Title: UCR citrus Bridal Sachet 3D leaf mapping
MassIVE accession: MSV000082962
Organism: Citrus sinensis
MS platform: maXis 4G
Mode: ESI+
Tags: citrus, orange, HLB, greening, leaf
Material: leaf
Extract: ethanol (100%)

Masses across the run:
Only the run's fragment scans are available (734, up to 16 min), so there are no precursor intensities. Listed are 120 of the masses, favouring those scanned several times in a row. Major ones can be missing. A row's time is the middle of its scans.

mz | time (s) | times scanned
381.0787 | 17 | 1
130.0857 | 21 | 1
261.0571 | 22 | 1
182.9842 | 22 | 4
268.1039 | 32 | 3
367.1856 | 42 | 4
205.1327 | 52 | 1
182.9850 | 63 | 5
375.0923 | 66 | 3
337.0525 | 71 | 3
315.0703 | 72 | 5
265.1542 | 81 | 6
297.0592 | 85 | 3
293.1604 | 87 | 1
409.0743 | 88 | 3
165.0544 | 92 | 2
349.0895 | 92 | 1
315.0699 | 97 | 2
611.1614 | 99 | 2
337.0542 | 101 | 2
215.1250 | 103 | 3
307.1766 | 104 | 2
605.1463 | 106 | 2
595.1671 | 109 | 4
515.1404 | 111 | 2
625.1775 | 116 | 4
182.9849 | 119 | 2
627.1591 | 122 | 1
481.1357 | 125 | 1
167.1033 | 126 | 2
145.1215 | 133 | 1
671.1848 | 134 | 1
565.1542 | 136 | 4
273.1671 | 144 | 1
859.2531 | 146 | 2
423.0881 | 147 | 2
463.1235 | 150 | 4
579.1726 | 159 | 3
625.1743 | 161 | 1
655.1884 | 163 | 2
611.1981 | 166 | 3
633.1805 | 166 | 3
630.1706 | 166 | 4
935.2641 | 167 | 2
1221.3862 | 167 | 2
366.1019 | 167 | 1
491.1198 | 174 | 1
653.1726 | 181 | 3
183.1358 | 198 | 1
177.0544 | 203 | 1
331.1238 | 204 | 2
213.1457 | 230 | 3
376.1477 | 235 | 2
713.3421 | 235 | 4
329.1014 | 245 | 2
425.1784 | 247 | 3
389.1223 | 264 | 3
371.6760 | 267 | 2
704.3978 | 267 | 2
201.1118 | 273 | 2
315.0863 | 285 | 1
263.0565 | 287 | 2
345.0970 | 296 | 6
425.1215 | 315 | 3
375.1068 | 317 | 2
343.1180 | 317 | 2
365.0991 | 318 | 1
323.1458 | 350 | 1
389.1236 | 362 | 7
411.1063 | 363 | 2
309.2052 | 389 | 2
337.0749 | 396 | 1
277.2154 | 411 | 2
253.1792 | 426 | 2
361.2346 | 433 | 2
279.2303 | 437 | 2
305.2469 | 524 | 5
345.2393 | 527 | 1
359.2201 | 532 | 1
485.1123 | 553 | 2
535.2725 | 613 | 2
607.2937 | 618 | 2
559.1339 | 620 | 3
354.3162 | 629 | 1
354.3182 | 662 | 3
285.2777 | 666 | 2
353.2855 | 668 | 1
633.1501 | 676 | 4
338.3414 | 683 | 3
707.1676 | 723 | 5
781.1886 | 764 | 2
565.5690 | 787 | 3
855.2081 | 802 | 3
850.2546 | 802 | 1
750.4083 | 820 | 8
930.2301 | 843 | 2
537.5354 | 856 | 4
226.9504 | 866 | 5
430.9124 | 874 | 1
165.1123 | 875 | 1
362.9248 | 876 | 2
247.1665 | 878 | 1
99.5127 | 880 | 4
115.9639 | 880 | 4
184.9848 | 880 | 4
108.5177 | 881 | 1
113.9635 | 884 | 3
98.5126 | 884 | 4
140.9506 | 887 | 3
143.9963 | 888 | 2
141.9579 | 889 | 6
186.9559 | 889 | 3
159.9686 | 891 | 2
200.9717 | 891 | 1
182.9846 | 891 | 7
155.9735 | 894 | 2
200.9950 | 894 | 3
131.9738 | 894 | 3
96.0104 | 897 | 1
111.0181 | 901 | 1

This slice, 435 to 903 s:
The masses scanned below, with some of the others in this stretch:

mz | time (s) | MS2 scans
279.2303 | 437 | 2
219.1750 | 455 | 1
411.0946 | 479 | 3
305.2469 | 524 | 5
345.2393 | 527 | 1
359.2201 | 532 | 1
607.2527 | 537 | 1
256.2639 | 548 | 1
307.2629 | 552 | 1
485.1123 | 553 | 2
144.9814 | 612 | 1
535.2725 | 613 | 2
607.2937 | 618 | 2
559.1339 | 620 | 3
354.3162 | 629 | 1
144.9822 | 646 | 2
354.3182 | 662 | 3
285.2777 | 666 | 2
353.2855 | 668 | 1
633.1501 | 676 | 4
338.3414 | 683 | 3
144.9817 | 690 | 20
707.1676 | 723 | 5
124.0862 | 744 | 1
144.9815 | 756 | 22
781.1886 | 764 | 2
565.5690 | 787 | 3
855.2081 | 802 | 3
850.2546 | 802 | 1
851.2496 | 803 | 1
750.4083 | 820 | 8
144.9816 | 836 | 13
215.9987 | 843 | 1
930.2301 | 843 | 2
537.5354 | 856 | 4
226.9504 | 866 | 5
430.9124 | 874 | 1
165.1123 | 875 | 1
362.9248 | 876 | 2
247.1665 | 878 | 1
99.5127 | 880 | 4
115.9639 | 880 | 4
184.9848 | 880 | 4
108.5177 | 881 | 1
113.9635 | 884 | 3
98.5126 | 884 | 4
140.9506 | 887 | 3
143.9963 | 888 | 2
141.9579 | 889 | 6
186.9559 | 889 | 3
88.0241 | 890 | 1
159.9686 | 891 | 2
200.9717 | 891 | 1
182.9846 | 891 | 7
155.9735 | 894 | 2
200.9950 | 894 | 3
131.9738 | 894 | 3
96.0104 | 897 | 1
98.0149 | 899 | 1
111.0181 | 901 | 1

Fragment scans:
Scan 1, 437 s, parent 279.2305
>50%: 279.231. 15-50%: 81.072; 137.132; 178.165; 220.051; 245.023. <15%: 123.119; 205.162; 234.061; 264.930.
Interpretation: The ion is C18H31O2+. A better scan would help confirm this.

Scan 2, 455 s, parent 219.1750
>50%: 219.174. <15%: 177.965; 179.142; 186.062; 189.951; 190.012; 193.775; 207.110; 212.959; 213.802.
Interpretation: Best ion formula, uncertain: C15H23O+. A better scan would help confirm this.

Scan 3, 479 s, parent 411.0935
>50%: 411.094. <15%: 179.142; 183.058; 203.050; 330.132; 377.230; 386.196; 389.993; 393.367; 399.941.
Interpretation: Best ion formula, uncertain: C20H15F3N2NaO3+. Another ion of the same compound would help confirm this.

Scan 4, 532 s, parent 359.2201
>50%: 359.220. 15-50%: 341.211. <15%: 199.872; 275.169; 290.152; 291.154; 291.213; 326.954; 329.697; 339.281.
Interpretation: The ion is C22H31O4+. A better scan would help confirm this.

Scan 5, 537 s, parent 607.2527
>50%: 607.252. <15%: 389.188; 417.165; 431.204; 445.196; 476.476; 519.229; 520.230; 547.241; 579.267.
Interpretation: Best ion formula, uncertain: C35H35N4O6+. A better scan would help confirm this. Estimated probability 0.79.
Assigned peaks: 431.204: C25H27N4O3+ | 445.196: C28H29O5+ | 519.229: C33H31N2O4+ (loss of C2H4N2O2) | 607.252: C35H35N4O6+ precursor

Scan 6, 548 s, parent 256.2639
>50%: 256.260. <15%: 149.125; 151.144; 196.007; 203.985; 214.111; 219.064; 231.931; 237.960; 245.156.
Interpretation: Best ion formula, uncertain: C16H34NO+. A better scan would help confirm this.

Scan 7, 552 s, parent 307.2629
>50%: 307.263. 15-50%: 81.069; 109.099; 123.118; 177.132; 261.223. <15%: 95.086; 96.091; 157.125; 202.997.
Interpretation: C20H35O2+; most likely C20H34O2 as [M+H]+. No structure assigned.

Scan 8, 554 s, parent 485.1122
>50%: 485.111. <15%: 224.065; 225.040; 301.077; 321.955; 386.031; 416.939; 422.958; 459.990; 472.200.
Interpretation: Best ion formula, uncertain: C23H21F3N2NaO3S+. Another ion of the same compound would help confirm this.

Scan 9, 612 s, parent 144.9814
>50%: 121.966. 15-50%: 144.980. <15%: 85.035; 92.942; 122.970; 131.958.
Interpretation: Reads as inorganic or metal-containing ion. Estimated probability 0.80.

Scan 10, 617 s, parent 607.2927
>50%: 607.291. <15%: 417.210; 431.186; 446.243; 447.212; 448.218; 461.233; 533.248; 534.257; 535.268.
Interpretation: C36H39N4O5+; most likely C36H38N4O5 as [M+H]+. No structure assigned. Estimated probability 0.76. Class: Tetrapyrroles and derivatives. A better scan would help confirm this.
Assigned peaks: 417.210: C21H29N4O5+ | 448.218: C26H30N3O4+ | 461.233: C30H29N4O+ | 533.248: C33H33N4O3+ (loss of C3H6O2) | 534.257: C35H36NO4+ (loss of CH3N3O) | 535.268: C33H35N4O3+ (loss of C3H4O2) | 607.291: C36H39N4O5+ precursor

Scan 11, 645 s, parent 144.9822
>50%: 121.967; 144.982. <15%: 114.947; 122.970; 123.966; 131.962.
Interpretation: Reads as inorganic or metal-containing ion. Estimated probability 0.80.

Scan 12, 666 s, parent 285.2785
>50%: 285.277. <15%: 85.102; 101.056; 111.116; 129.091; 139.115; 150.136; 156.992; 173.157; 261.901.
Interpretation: Best ion formula, uncertain: C18H37O2+.

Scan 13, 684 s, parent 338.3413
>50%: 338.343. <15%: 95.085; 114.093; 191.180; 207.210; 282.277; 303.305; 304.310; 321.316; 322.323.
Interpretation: Likely the lipid FA 22:1 amide (C22H43NO, [M+H]+). Estimated probability 0.89.
Assigned peaks: 95.085: C7H11+ | 207.210: C15H27+ | 282.277: C18H36NO+ (loss of C4H8) | 303.305: C22H39+ (loss of H2O + NH3) | 321.316: C22H41O+ (loss of NH3) | 338.343: C22H44NO+ precursor

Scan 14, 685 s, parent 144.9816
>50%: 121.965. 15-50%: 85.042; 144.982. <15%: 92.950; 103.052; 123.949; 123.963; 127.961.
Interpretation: Reads as inorganic or metal-containing ion. Estimated probability 0.80.

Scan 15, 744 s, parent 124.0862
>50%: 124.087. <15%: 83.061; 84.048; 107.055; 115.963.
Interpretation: The ion is C6H10N3+.

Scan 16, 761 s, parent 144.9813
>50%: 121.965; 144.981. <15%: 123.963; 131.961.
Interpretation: Reads as inorganic or metal-containing ion. Estimated probability 0.80.

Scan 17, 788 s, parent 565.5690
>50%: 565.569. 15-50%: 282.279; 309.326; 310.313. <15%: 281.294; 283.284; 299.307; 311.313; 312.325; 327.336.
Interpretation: Likely N-[2-(hexadecanoylamino)ethyl]octadecanamide, CCCCCCCCCCCCCCCCCC(=O)NCCNC(=O)CCCCCCCCCCCCCCC or a close isomer (C36H72N2O2, [M+H]+). Estimated probability 0.72.
Assigned peaks: 281.294: C18H37N2+ | 282.279: C18H36NO+ | 299.307: C18H39N2O+ | 309.326: C20H41N2+ | 312.325: C20H42NO+ | 327.336: C20H43N2O+ | 565.569: C36H73N2O2+ precursor

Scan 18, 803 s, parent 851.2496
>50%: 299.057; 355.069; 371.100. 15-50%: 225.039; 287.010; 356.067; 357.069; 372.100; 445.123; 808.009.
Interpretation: Reads as siloxane background ion. A better scan would help confirm this. Estimated probability 0.93.

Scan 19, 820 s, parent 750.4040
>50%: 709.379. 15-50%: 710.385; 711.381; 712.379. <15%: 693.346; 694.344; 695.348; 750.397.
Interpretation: Candidate ion formulas, none certain: C32H65NO16P+, score 0.09.

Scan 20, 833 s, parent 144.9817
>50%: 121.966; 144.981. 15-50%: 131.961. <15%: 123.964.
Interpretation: Reads as inorganic or metal-containing ion. Estimated probability 0.80.

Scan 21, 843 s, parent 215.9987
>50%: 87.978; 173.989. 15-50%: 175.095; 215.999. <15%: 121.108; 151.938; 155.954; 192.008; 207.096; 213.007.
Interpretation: Reads as inorganic or metal-containing ion. A better scan would help confirm this. Estimated probability 0.78.

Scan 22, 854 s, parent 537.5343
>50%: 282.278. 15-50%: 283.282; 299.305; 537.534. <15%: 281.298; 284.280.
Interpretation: [M+H]+ of C34H68N2O2; a weak lead is N-[2-(hexadecanoylamino)ethyl]hexadecanamide, CCCCCCCCCCCCCCCC(=O)NCCNC(=O)CCCCCCCCCCCCCCC or something close to it. Estimated probability 0.59. Class: Fatty Acyls. A better scan would help confirm this.
Assigned peaks: 282.278: C18H36NO+ | 299.305: C18H39N2O+ | 537.534: C34H69N2O2+ precursor

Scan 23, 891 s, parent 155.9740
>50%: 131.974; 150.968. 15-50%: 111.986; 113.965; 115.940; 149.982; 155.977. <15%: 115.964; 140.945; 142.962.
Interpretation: Likely iron adduct ion: FeC4H6NO2+. Estimated probability 0.97.

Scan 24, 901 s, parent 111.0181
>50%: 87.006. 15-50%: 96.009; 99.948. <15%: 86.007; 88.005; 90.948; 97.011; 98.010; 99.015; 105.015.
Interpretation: Not annotated.

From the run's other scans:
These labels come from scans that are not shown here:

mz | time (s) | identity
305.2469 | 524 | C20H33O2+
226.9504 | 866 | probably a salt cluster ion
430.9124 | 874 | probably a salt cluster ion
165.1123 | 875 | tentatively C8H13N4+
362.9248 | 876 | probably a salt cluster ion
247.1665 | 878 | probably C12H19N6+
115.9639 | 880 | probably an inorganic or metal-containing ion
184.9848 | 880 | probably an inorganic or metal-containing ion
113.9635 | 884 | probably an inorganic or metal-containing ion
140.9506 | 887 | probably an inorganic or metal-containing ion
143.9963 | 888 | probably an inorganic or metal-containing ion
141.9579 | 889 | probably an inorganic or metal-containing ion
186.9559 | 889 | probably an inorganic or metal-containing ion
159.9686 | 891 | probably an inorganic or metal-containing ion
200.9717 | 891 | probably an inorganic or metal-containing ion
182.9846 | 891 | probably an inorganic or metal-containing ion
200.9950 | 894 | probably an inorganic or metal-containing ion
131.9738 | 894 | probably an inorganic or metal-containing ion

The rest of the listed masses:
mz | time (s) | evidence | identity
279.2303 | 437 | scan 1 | probably C18H31O2+
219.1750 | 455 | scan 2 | tentatively C15H23O+
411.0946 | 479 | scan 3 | tentatively C20H15F3N2NaO3+
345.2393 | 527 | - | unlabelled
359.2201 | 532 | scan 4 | probably C22H31O4+
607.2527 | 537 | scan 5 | tentatively C35H35N4O6+
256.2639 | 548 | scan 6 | tentatively C16H34NO+
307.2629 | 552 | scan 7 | probably C20H34O2 [M+H]+
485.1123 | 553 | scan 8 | tentatively C23H21F3N2NaO3S+
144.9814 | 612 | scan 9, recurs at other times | probably an inorganic or metal-containing ion (perhaps background, or a peak's tail)
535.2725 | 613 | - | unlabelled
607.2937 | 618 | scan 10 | probably C36H38N4O5 [M+H]+
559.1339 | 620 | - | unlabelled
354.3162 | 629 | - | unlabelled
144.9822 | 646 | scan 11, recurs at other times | probably an inorganic or metal-containing ion (perhaps background, or a peak's tail)
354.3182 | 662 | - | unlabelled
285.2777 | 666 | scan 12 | tentatively C18H37O2+
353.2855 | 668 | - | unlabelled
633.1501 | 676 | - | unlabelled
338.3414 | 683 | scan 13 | likely FA 22:1 amide, C22H43NO [M+H]+, usually a lab contaminant
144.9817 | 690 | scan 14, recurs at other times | probably an inorganic or metal-containing ion (perhaps background, or a peak's tail)
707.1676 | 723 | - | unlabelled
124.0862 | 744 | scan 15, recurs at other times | probably C6H10N3+ (perhaps background, or a peak's tail)
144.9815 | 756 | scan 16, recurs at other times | probably an inorganic or metal-containing ion (perhaps background, or a peak's tail)
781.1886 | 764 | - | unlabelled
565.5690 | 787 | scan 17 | likely N-[2-(hexadecanoylamino)ethyl]octadecanamide or an isomer, C36H72N2O2 [M+H]+, usually a lab contaminant
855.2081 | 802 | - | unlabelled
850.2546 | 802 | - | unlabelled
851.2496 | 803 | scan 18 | probably a siloxane background ion
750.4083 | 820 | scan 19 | unlabelled
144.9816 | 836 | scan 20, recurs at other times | probably an inorganic or metal-containing ion (perhaps background, or a peak's tail)
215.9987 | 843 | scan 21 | probably an inorganic or metal-containing ion
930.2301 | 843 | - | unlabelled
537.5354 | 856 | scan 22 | tentatively N-[2-(hexadecanoylamino)ethyl]hexadecanamide or an isomer, C34H68N2O2 [M+H]+, usually a lab contaminant
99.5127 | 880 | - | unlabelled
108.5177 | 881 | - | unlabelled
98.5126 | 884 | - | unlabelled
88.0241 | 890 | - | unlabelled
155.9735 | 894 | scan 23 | probably an iron adduct ion
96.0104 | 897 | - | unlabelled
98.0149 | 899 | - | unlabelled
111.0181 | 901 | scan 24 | unlabelled